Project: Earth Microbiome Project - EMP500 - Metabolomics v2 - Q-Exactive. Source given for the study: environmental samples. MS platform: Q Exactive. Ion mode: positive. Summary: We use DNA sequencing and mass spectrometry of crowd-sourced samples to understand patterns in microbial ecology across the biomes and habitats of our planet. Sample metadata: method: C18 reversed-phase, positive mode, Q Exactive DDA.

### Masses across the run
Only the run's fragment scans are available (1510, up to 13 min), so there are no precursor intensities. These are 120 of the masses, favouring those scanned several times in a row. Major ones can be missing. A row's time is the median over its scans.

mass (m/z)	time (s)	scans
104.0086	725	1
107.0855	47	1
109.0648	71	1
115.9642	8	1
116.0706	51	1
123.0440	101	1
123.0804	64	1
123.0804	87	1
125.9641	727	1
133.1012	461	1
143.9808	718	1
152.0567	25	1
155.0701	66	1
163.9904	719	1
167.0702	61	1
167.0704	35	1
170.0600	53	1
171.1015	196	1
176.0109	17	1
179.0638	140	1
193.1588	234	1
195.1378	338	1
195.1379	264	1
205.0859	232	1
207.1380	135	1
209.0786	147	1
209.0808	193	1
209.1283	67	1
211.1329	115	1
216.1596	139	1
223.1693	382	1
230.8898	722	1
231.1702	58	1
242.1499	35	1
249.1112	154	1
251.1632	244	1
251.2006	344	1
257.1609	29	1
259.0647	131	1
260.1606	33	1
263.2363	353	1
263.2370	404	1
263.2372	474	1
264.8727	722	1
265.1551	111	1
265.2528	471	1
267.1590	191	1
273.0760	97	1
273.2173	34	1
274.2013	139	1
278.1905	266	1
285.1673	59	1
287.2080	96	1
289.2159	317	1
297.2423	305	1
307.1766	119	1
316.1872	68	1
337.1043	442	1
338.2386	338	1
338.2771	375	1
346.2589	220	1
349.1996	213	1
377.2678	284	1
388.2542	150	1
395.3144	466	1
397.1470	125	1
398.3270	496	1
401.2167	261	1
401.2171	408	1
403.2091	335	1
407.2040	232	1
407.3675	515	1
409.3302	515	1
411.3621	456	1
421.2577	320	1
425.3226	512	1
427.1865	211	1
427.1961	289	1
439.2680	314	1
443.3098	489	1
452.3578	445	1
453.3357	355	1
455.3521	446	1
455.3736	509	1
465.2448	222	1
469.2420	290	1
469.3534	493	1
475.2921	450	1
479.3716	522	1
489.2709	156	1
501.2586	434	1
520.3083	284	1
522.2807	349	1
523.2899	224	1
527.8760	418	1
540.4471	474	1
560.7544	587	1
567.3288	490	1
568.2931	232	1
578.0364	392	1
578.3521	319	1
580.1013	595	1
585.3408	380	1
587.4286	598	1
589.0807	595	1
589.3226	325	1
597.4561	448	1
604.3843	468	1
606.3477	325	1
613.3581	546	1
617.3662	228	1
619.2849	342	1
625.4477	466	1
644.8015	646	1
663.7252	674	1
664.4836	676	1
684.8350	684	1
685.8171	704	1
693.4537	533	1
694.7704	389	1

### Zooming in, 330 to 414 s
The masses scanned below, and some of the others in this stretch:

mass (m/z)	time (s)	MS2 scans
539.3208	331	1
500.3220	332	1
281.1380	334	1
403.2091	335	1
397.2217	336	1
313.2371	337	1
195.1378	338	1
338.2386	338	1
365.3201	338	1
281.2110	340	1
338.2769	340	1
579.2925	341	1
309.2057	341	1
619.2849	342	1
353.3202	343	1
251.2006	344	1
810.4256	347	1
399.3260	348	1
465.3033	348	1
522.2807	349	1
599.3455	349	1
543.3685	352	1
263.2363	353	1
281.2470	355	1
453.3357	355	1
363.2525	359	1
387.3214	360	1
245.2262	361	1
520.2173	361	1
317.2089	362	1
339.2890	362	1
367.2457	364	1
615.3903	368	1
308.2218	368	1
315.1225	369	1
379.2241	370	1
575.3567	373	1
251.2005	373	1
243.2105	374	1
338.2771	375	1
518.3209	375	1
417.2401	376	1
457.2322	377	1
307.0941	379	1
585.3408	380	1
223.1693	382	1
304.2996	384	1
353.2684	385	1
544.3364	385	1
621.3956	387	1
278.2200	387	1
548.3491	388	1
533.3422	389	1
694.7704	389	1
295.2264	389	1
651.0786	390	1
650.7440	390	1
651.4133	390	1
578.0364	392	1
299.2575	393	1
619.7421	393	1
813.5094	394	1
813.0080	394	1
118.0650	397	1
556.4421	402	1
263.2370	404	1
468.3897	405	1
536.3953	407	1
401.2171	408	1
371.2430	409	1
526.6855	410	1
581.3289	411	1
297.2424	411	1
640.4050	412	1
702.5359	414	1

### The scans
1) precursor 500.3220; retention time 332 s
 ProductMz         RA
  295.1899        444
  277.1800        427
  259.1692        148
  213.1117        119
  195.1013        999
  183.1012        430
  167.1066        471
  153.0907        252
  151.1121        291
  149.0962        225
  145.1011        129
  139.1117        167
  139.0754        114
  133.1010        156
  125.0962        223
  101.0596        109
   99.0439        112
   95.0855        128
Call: C26H46NO8+; most likely C26H42O8 as [M+NH4]+. No structure assigned. A better scan would help confirm this. (p = 0.88).
Annotated peaks:
- 95.0855 = C7H11+
- 99.0439 = C5H7O2+
- 101.0596 = C5H9O2+
- 125.0962 = C8H13O+
- 133.1010 = C10H13+
- 139.0754 = C8H11O2+
- 139.1117 = C9H15O+
- 145.1011 = C11H13+
- 149.0962 = C10H13O+
- 151.1121 = C10H15O+
- 153.0907 = C9H13O2+
- 167.1066 = C10H15O2+
- 183.1012 = C10H15O3+
- 195.1013 = C11H15O3+
- 213.1117 = C11H17O4+
- 259.1692 = C17H23O2+
- 277.1800 = C17H25O3+
- 295.1899 = C17H27O4+

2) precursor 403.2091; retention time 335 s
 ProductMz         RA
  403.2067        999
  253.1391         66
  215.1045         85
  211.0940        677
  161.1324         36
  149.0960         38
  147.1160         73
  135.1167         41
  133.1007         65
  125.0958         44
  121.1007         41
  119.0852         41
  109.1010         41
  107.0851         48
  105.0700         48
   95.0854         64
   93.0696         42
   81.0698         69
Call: C21H32NaO6+; most likely C21H32O6 as [M+Na]+. No structure assigned. (p = 0.87).
Annotated peaks:
- 81.0698 = C6H9+
- 93.0696 = C7H9+
- 95.0854 = C7H11+
- 105.0700 = C8H9+
- 107.0851 = C8H11+
- 109.1010 = C8H13+
- 119.0852 = C9H11+
- 121.1007 = C9H13+
- 125.0958 = C8H13O+
- 133.1007 = C10H13+
- 135.1167 = C10H15+
- 147.1160 = C11H15+
- 149.0960 = C10H13O+
- 161.1324 = C12H17+
- 211.0940 = C9H16NaO4+ (loss of C12H16O2)
- 215.1045 = C12H16NaO2+ (loss of C9H16O4)
- 403.2067 = C21H32NaO6+ (precursor)

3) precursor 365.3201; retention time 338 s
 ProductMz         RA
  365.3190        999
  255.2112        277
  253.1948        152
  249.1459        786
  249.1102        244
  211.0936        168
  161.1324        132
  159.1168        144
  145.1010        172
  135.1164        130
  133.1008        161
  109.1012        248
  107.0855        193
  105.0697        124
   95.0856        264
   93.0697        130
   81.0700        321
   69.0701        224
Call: Ion formula C27H41+; adduct and structure open. (p = 0.99). Likely class: Steroids and steroid derivatives.
Annotated peaks:
- 69.0701 = C5H9+
- 81.0700 = C6H9+
- 93.0697 = C7H9+
- 95.0856 = C7H11+
- 105.0697 = C8H9+
- 107.0855 = C8H11+
- 109.1012 = C8H13+
- 133.1008 = C10H13+
- 135.1164 = C10H15+
- 145.1010 = C11H13+
- 159.1168 = C12H15+
- 161.1324 = C12H17+
- 253.1948 = C19H25+ (loss of C8H16)
- 255.2112 = C19H27+ (loss of C8H14)
- 365.3190 = C27H41+ (precursor)

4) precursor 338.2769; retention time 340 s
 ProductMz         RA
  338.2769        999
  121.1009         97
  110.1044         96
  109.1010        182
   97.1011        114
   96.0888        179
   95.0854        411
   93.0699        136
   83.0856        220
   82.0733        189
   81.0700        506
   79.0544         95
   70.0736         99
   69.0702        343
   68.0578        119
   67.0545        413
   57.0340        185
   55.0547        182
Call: A weak lead: MG 18:2, C21H38O4, [M+H-H2O]+. What was isolated is the M+1 isotope of that ion. (p = 0.65)

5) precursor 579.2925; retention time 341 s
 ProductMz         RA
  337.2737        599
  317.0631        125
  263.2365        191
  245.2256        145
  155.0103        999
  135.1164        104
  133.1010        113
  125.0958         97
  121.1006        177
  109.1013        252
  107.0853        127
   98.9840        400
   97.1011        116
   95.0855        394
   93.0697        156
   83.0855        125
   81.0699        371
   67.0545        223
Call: Tentative composition C27H48O11P+. (p = 0.81).
Annotated peaks:
- 67.0545 = C5H7+
- 81.0699 = C6H9+
- 83.0855 = C6H11+
- 93.0697 = C7H9+
- 95.0855 = C7H11+
- 97.1011 = C7H13+
- 98.9840 = H4O4P+
- 107.0853 = C8H11+
- 109.1013 = C8H13+
- 121.1006 = C9H13+
- 125.0958 = C8H13O+
- 133.1010 = C10H13+
- 135.1164 = C10H15+
- 155.0103 = C3H8O5P+
- 245.2256 = C18H29+
- 263.2365 = C18H31O+
- 317.0631 = C9H18O10P+
- 337.2737 = C21H37O3+

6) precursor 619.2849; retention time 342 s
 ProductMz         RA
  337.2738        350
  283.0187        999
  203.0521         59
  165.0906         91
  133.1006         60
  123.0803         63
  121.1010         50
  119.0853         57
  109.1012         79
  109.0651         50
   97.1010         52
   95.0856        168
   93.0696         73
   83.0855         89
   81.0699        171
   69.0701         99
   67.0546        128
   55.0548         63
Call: Likely the lipid LPI 18:2 (C27H49O12P, [M+Na]+). (p = 0.88).
Annotated peaks:
- 55.0548 = C4H7+
- 67.0546 = C5H7+
- 69.0701 = C5H9+
- 81.0699 = C6H9+
- 83.0855 = C6H11+
- 93.0696 = C7H9+
- 95.0856 = C7H11+
- 97.1010 = C7H13+
- 109.0651 = C7H9O+
- 109.1012 = C8H13+
- 119.0853 = C9H11+
- 121.1010 = C9H13+
- 123.0803 = C8H11O+
- 133.1006 = C10H13+
- 165.0906 = C10H13O2+
- 203.0521 = C6H12NaO6+
- 283.0187 = C6H13NaO9P+
- 337.2738 = C21H37O3+

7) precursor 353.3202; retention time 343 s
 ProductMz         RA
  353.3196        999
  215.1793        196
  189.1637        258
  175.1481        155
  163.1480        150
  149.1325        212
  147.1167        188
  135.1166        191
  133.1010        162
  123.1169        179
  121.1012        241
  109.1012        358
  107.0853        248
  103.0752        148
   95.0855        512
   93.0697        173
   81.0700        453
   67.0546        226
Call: Tentative composition C26H41+. (p = 0.78).
Annotated peaks:
- 67.0546 = C5H7+
- 81.0700 = C6H9+
- 93.0697 = C7H9+
- 95.0855 = C7H11+
- 107.0853 = C8H11+
- 109.1012 = C8H13+
- 121.1012 = C9H13+
- 123.1169 = C9H15+
- 133.1010 = C10H13+
- 135.1166 = C10H15+
- 147.1167 = C11H15+
- 149.1325 = C11H17+
- 163.1480 = C12H19+ (loss of C14H22)
- 175.1481 = C13H19+ (loss of C13H22)
- 189.1637 = C14H21+ (loss of C12H20)
- 215.1793 = C16H23+ (loss of C10H18)
- 353.3196 = C26H41+ (precursor)

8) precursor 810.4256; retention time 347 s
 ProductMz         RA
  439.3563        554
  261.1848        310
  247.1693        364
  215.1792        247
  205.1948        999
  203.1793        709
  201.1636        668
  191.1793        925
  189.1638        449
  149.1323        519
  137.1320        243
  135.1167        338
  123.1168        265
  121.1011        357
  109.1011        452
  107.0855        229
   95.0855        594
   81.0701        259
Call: C41H64NO15+; most likely C41H60O15 as [M+NH4]+. No structure assigned. (p = 0.70).
Candidates for C41H60O15 [M+NH4]+, with the chance of each:
- Betavulgaroside II, CC1(C)CCC2(C(=O)O)CCC3(C)C(=CCC4C5(C)CCC(OC6OC(C(=O)O)C7OC(O)(C(=O)O)C(OCC(=O)O)OC7C6O)C(C)(C)C5CCC43C)C2C1: 0.19
- CC1(C)CCC2(C(=O)OC3OC(C(=O)O)C(O)C(O)C3O)CCC3(C)C(=CCC4C5(C)CCC(OC6OC(C(=O)O)C(=O)OC6O)C(C)(C)C5CCC43C)C2C1 (in silico): 0.04
- not listed: 0.77
Annotated peaks:
- 81.0701 = C6H9+
- 95.0855 = C7H11+
- 107.0855 = C8H11+
- 109.1011 = C8H13+
- 121.1011 = C9H13+
- 123.1168 = C9H15+
- 135.1167 = C10H15+
- 137.1320 = C10H17+
- 149.1323 = C11H17+
- 189.1638 = C14H21+
- 191.1793 = C14H23+
- 201.1636 = C15H21+
- 203.1793 = C15H23+
- 205.1948 = C15H25+
- 215.1792 = C16H23+
- 247.1693 = C16H23O2+
- 261.1848 = C17H25O2+
- 439.3563 = C30H47O2+

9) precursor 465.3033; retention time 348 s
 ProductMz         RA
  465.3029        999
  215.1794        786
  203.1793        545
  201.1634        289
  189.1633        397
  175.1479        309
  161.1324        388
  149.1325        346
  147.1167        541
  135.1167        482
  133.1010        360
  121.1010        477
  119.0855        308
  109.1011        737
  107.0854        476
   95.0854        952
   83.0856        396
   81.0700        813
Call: Ranked ion formulas (unconfirmed): C27H45O4S+ 0.88. Under C27H45O4S+: fragment formulas: 215.1794 C16H23+, 203.1793 C15H23+, 201.1634 C15H21+, 189.1633 C14H21+, 175.1479 C13H19+, 161.1324 C12H17+, 149.1325 C11H17+, 147.1167 C11H15+, 135.1167 C10H15+, 133.1010 C10H13+, 121.1010 C9H13+, 119.0855 C9H11+, 109.1011 C8H13+, 107.0854 C8H11+, 95.0854 C7H11+, 83.0856 C6H11+, 81.0700 C6H9+.

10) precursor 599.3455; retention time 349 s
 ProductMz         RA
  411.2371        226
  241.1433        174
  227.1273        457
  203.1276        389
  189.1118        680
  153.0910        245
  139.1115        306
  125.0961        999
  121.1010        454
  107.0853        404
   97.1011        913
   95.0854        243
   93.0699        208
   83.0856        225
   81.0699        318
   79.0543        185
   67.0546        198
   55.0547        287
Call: Tentative composition C31H51O11+. (p = 0.61).
Annotated peaks:
- 55.0547 = C4H7+
- 67.0546 = C5H7+
- 79.0543 = C6H7+
- 81.0699 = C6H9+
- 83.0856 = C6H11+
- 93.0699 = C7H9+
- 95.0854 = C7H11+
- 97.1011 = C7H13+
- 107.0853 = C8H11+
- 121.1010 = C9H13+
- 125.0961 = C8H13O+
- 139.1115 = C9H15O+
- 153.0910 = C9H13O2+
- 189.1118 = C9H17O4+
- 203.1276 = C10H19O4+
- 227.1273 = C12H19O4+
- 241.1433 = C13H21O4+
- 411.2371 = C22H35O7+ (loss of C9H16O4)

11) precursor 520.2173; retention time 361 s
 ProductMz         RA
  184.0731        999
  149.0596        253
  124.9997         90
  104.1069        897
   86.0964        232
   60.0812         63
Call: Ranked ion formulas (unconfirmed): C26H34NO10+ 0.90. Fragments with one fitting formula: 104.1069 C5H14NO+, 86.0964 C5H12N+, 60.0812 C3H10N+. Commonly read as 104.1069 (choline), though other structures fit.

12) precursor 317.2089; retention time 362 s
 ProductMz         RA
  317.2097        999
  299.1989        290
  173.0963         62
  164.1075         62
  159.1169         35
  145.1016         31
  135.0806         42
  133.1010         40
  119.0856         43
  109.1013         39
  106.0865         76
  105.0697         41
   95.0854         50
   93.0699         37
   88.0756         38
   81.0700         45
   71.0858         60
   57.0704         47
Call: C18H30NaO3+; most likely C18H30O3 as [M+Na]+. No structure assigned. Another ion of the same compound would help confirm this. (p = 0.84).
Annotated peaks:
- 57.0704 = C4H9+
- 71.0858 = C5H11+
- 81.0700 = C6H9+
- 93.0699 = C7H9+
- 95.0854 = C7H11+
- 105.0697 = C8H9+
- 109.1013 = C8H13+
- 119.0856 = C9H11+ (loss of C9H19NaO3)
- 133.1010 = C10H13+ (loss of C8H17NaO3)
- 135.0806 = C9H11O+ (loss of C9H19NaO2)
- 145.1016 = C11H13+
- 159.1169 = C12H15+
- 173.0963 = C12H13O+
- 299.1989 = C18H28NaO2+ (loss of H2O)
- 317.2097 = C18H30NaO3+ (precursor)

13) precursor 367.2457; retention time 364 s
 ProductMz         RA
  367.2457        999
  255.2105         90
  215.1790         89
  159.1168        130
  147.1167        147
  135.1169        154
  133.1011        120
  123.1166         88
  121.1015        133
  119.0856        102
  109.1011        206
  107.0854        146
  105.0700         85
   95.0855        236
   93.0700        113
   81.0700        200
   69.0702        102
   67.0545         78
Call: Tentative composition C19H36NaO5+. Another ion of the same compound would help confirm this. (p = 0.82).
Annotated peaks:
- 67.0545 = C5H7+
- 69.0702 = C5H9+
- 81.0700 = C6H9+
- 93.0700 = C7H9+
- 95.0855 = C7H11+
- 105.0700 = C8H9+
- 107.0854 = C8H11+
- 109.1011 = C8H13+
- 119.0856 = C9H11+
- 121.1015 = C9H13+
- 123.1166 = C9H15+
- 133.1011 = C10H13+
- 135.1169 = C10H15+
- 147.1167 = C11H15+
- 159.1168 = C12H15+
- 215.1790 = C16H23+
- 367.2457 = C19H36NaO5+ (precursor)

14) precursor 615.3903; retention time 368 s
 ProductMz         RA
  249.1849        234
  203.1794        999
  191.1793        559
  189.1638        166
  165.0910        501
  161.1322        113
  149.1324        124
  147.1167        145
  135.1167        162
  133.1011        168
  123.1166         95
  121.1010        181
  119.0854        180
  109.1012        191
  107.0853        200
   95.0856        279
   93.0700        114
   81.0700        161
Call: Likely Calenduloside E, CC1(C)CCC2(C(=O)O)CCC3(C)C(=CCC4C5(C)CCC(OC6OC(C(=O)O)C(O)C(O)C6O)C(C)(C)C5CCC43C)C2C1 or a close isomer (C36H56O9, [M+H-H2O]+). (p = 0.76).
Candidates for C36H56O9 [M+H-H2O]+, with the chance of each:
- Calenduloside E, CC1(C)CCC2(C(=O)O)CCC3(C)C(=CCC4C5(C)CCC(OC6OC(C(=O)O)C(O)C(O)C6O)C(C)(C)C5CCC43C)C2C1: 0.34
- CC1(C)CCC2(C(=O)OC3OC(C(=O)O)C(O)C(O)C3O)CCC3(C)C(=CCC4C5(C)CCC(O)C(C)(C)C5CCC43C)C2C1 (in silico): 0.05
- not listed: 0.61
Annotated peaks:
- 81.0700 = C6H9+
- 93.0700 = C7H9+
- 95.0856 = C7H11+
- 107.0853 = C8H11+
- 109.1012 = C8H13+
- 119.0854 = C9H11+
- 121.1010 = C9H13+
- 123.1166 = C9H15+
- 133.1011 = C10H13+
- 135.1167 = C10H15+
- 147.1167 = C11H15+
- 149.1324 = C11H17+
- 161.1322 = C12H17+
- 165.0910 = C10H13O2+
- 189.1638 = C14H21+
- 191.1793 = C14H23+
- 203.1794 = C15H23+
- 249.1849 = C16H25O2+

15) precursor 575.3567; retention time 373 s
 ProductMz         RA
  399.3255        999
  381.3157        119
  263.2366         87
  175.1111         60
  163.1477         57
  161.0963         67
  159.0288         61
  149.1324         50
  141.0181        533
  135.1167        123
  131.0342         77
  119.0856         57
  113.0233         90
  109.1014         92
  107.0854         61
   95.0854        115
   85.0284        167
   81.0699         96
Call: Ranked ion formulas (unconfirmed): C33H51O8+ 0.52. If right, neutral C33H50O8, [M+H]+. Under C33H51O8+: assigned product ions: 399.3255 C27H43O2+, 381.3157 C27H41O+, 263.2366 C18H31O+, 175.1111 C12H15O+, 163.1477 C12H19+, 161.0963 C11H13O+, 159.0288 C6H7O5+, 149.1324 C11H17+, 141.0181 C6H5O4+, 135.1167 C10H15+, 131.0342 C5H7O4+, 119.0856 C9H11+, 113.0233 C5H5O3+, 109.1014 C8H13+, 107.0854 C8H11+, 95.0854 C7H11+, 85.0284 C4H5O2+, 81.0699 C6H9+. Mass differences fit C6H8O6 to 399.3255.

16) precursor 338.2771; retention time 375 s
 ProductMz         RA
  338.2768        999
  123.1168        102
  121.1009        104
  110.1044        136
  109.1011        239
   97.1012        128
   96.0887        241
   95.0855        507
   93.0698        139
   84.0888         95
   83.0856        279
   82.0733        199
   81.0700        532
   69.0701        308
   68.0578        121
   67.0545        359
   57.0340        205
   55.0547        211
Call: A weak lead: MG 18:2, C21H38O4, [M+H-H2O]+. What was isolated is the M+1 isotope of that ion. (p = 0.65)

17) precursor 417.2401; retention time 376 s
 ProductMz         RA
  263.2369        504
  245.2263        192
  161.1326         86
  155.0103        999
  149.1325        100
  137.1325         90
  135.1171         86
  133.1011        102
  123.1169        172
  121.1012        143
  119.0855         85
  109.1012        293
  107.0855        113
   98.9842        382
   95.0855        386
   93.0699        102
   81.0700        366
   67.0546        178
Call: Tentative composition C21H38O6P+. (p = 0.64).
Candidates for C21H37O6P [M+H]+, with the chance of each:
- CPA(18:2(9Z,12Z)/0:0), CCCCCC=CCC=CCCCCCCCC(=O)OCC1COP(=O)(O)O1: 0.43
- not listed: 0.57
Annotated peaks:
- 67.0546 = C5H7+
- 81.0700 = C6H9+
- 93.0699 = C7H9+
- 95.0855 = C7H11+
- 98.9842 = H4O4P+
- 107.0855 = C8H11+
- 109.1012 = C8H13+
- 119.0855 = C9H11+
- 121.1012 = C9H13+
- 123.1169 = C9H15+
- 133.1011 = C10H13+
- 135.1171 = C10H15+
- 137.1325 = C10H17+
- 149.1325 = C11H17+
- 155.0103 = C3H8O5P+
- 161.1326 = C12H17+
- 245.2263 = C18H29+ (loss of C3H9O6P)
- 263.2369 = C18H31O+ (loss of C3H7O5P)

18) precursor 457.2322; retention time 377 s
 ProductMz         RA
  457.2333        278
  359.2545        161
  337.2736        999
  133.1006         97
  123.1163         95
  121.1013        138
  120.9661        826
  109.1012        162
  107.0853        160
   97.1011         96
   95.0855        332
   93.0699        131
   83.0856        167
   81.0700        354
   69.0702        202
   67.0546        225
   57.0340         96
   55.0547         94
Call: Ion formula C21H39NaO7P+; adduct and structure open. (p = 0.98). Likely class: Glycerophospholipids.
Annotated peaks:
- 55.0547 = C4H7+
- 57.0340 = C3H5O+
- 67.0546 = C5H7+
- 69.0702 = C5H9+
- 81.0700 = C6H9+
- 83.0856 = C6H11+
- 93.0699 = C7H9+
- 95.0855 = C7H11+
- 97.1011 = C7H13+
- 107.0853 = C8H11+
- 109.1012 = C8H13+
- 121.1013 = C9H13+
- 123.1163 = C9H15+
- 133.1006 = C10H13+
- 359.2545 = C21H36NaO3+ (loss of H3PO4)
- 457.2333 = C21H39NaO7P+ (precursor)

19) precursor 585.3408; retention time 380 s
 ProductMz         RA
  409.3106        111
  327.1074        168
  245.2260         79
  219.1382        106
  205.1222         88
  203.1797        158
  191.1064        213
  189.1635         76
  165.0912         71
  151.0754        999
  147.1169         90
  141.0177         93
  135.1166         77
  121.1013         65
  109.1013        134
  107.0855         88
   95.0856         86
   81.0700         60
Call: Ranked ion formulas (unconfirmed): C34H49O8+ 0.34. Fragments with one fitting formula: 165.0912 C10H13O2+, 151.0754 C9H11O2+, 147.1169 C11H15+, 135.1166 C10H15+, 121.1013 C9H13+, 109.1013 C8H13+, 107.0855 C8H11+, 95.0856 C7H11+, 81.0700 C6H9+.

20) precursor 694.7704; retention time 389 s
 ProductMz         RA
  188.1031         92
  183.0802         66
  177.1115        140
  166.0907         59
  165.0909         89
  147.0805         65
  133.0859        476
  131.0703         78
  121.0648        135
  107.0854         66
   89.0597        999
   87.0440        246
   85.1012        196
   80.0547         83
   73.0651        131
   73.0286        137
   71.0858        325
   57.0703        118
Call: Fragments with one fitting formula: 133.0859 C6H13O3+, 131.0703 C6H11O3+, 121.0648 C8H9O+, 107.0854 C8H11+, 89.0597 C4H9O2+, 87.0440 C4H7O2+, 85.1012 C6H13+, 73.0651 C4H9O+, 73.0286 C3H5O2+, 71.0858 C5H11+, 57.0703 C4H9+. Commonly read as 133.0859 (polyethylene glycol unit), 89.0597 (polyethylene glycol unit), though other structures fit.

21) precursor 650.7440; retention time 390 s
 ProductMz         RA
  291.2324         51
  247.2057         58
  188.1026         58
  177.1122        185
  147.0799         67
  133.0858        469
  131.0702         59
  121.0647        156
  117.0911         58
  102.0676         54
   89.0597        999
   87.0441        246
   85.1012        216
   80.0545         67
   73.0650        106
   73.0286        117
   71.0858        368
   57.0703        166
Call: Fragments with one fitting formula: 133.0858 C6H13O3+, 131.0702 C6H11O3+, 121.0647 C8H9O+, 117.0911 C6H13O2+, 89.0597 C4H9O2+, 87.0441 C4H7O2+, 85.1012 C6H13+, 73.0650 C4H9O+, 73.0286 C3H5O2+, 71.0858 C5H11+, 57.0703 C4H9+. Commonly read as 133.0858 (polyethylene glycol unit), 89.0597 (polyethylene glycol unit), though other structures fit.

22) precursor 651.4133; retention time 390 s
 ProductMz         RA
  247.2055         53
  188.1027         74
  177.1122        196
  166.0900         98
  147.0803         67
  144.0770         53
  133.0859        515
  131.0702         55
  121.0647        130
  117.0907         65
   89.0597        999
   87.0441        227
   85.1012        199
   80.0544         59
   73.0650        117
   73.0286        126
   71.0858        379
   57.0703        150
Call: Fragments with one fitting formula: 144.0770 C5H10N3O2+, 133.0859 C6H13O3+, 131.0702 C6H11O3+, 121.0647 C8H9O+, 117.0907 C6H13O2+, 89.0597 C4H9O2+, 87.0441 C4H7O2+, 85.1012 C6H13+, 73.0650 C4H9O+, 73.0286 C3H5O2+, 71.0858 C5H11+, 57.0703 C4H9+. Commonly read as 133.0859 (polyethylene glycol unit), 89.0597 (polyethylene glycol unit), though other structures fit.

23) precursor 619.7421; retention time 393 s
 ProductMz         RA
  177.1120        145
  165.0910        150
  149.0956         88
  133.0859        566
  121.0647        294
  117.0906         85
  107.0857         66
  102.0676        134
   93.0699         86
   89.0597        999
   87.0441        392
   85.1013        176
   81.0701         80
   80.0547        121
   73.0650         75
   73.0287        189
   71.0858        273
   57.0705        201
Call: Fragments with one fitting formula: 133.0859 C6H13O3+, 121.0647 C8H9O+, 117.0906 C6H13O2+, 107.0857 C8H11+, 93.0699 C7H9+, 89.0597 C4H9O2+, 87.0441 C4H7O2+, 85.1013 C6H13+, 81.0701 C6H9+, 73.0650 C4H9O+, 73.0287 C3H5O2+, 71.0858 C5H11+, 57.0705 C4H9+. Commonly read as 133.0859 (polyethylene glycol unit), 89.0597 (polyethylene glycol unit), though other structures fit.

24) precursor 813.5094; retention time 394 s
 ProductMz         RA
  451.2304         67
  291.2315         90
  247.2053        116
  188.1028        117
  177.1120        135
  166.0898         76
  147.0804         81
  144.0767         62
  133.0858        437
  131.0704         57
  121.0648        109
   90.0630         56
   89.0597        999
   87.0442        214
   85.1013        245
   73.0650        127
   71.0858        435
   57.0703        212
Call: Fragments with one fitting formula: 144.0767 C5H10N3O2+, 133.0858 C6H13O3+, 131.0704 C6H11O3+, 121.0648 C8H9O+, 89.0597 C4H9O2+, 87.0442 C4H7O2+, 85.1013 C6H13+, 73.0650 C4H9O+, 71.0858 C5H11+, 57.0703 C4H9+. Commonly read as 133.0858 (polyethylene glycol unit), 89.0597 (polyethylene glycol unit), though other structures fit.

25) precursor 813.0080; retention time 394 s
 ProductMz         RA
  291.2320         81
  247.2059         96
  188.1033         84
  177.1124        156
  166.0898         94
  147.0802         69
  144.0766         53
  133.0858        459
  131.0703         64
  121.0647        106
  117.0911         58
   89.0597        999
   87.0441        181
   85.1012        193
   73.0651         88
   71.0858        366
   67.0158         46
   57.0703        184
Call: Fragments with one fitting formula: 144.0766 C5H10N3O2+, 133.0858 C6H13O3+, 131.0703 C6H11O3+, 121.0647 C8H9O+, 117.0911 C6H13O2+, 89.0597 C4H9O2+, 87.0441 C4H7O2+, 85.1012 C6H13+, 73.0651 C4H9O+, 71.0858 C5H11+, 57.0703 C4H9+. Commonly read as 133.0858 (polyethylene glycol unit), 89.0597 (polyethylene glycol unit), though other structures fit.

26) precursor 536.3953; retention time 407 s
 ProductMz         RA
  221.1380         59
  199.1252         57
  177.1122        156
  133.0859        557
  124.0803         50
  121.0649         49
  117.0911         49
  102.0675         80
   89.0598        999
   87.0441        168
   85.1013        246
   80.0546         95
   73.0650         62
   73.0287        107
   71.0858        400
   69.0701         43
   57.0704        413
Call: Fragments with one fitting formula: 133.0859 C6H13O3+, 89.0598 C4H9O2+, 87.0441 C4H7O2+, 85.1013 C6H13+, 73.0650 C4H9O+, 73.0287 C3H5O2+, 71.0858 C5H11+, 57.0704 C4H9+. Commonly read as 133.0859 (polyethylene glycol unit), 89.0598 (polyethylene glycol unit), though other structures fit.

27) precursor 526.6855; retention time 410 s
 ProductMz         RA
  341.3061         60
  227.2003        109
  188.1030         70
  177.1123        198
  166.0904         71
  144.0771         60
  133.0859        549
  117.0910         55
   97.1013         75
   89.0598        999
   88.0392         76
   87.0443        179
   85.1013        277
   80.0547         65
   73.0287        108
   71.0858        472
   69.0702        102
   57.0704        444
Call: Fragments with one fitting formula: 144.0771 C5H10N3O2+, 133.0859 C6H13O3+, 117.0910 C6H13O2+, 97.1013 C7H13+, 89.0598 C4H9O2+, 88.0392 C3H6NO2+, 87.0443 C4H7O2+, 85.1013 C6H13+, 73.0287 C3H5O2+, 71.0858 C5H11+, 69.0702 C5H9+, 57.0704 C4H9+. Commonly read as 133.0859 (polyethylene glycol unit), 89.0598 (polyethylene glycol unit), though other structures fit.

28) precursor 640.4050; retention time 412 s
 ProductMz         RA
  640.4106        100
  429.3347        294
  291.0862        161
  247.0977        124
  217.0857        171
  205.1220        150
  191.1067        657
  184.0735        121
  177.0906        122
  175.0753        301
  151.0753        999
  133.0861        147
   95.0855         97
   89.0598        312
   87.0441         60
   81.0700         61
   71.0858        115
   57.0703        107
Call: Tentative composition C34H58NO10+. (p = 0.66).
Candidates for C34H54O10 [M+NH4]+, with the chance of each:
- Cc1c(OC2OC(C(=O)O)C(O)C(O)C2O)cc2c(c1C)OC(C)(CCCC(C)CCCC(C)CCCC(C)C(=O)O)CC2 (in silico): 0.07
- Cc1c(O)cc2c(c1C)OC(C)(CCCC(C)CCCC(C)CCCC(C)C(=O)OC1OC(C(=O)O)C(O)C(O)C1O)CC2 (in silico): 0.03
- not listed: 0.90
Annotated peaks:
- 57.0703 = C4H9+
- 71.0858 = C5H11+
- 81.0700 = C6H9+
- 87.0441 = C4H7O2+
- 95.0855 = C7H11+
- 151.0753 = C9H11O2+
- 175.0753 = C11H11O2+
- 177.0906 = C11H13O2+
- 191.1067 = C12H15O2+
- 205.1220 = C13H17O2+
- 217.0857 = C13H13O3+
- 291.0862 = C15H15O6+
- 429.3347 = C28H45O3+
- 640.4106 = C34H58NO10+ (precursor)

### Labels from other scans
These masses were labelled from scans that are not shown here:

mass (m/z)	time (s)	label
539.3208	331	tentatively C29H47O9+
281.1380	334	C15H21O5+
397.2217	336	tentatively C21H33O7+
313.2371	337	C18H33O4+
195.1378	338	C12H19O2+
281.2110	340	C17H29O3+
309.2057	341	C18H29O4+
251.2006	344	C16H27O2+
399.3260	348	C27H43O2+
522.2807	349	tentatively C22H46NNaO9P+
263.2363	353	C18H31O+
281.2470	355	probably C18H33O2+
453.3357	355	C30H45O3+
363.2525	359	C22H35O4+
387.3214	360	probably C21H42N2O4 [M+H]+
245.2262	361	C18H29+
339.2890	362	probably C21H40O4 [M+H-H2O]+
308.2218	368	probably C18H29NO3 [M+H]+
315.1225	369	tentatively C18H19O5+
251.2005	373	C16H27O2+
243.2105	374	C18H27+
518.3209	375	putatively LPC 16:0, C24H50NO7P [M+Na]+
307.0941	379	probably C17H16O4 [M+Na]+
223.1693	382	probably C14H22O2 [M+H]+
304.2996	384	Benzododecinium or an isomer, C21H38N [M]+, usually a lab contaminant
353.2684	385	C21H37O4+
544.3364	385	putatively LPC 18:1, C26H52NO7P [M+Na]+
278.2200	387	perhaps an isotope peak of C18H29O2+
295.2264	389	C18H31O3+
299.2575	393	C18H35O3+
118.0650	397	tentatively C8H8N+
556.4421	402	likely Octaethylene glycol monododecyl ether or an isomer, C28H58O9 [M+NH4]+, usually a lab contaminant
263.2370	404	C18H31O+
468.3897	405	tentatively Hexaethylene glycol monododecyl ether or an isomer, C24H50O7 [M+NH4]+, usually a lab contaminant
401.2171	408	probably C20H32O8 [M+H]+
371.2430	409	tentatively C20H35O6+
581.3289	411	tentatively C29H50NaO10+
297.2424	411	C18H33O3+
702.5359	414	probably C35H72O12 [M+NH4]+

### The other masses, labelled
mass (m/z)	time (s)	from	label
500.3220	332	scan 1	probably C26H42O8 [M+NH4]+
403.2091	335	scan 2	probably C21H32O6 [M+Na]+
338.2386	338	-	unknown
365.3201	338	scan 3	C27H41+
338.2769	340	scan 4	perhaps an isotope peak of C21H37O3+
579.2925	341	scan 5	tentatively C27H48O11P+
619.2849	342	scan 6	likely LPI 18:2, C27H49O12P [M+Na]+
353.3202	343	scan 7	tentatively C26H41+
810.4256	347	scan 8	probably C41H60O15 [M+NH4]+
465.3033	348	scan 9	unknown
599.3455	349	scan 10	tentatively C31H51O11+
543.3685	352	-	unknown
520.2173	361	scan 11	unknown
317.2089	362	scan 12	probably C18H30O3 [M+Na]+
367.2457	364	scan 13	tentatively C19H36NaO5+
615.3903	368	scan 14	likely Calenduloside E or an isomer, C36H56O9 [M+H-H2O]+
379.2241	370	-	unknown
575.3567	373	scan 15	unknown
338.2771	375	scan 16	perhaps an isotope peak of C21H37O3+
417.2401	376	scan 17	tentatively C21H38O6P+
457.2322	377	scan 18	C21H39NaO7P+
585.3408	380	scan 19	unknown
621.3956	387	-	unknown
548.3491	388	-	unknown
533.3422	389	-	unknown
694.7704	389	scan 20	unknown
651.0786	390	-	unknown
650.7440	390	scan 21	unknown
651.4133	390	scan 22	unknown
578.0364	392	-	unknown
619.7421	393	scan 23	unknown
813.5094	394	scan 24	unknown
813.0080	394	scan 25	unknown
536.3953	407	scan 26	unknown
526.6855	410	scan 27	unknown
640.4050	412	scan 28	tentatively C34H58NO10+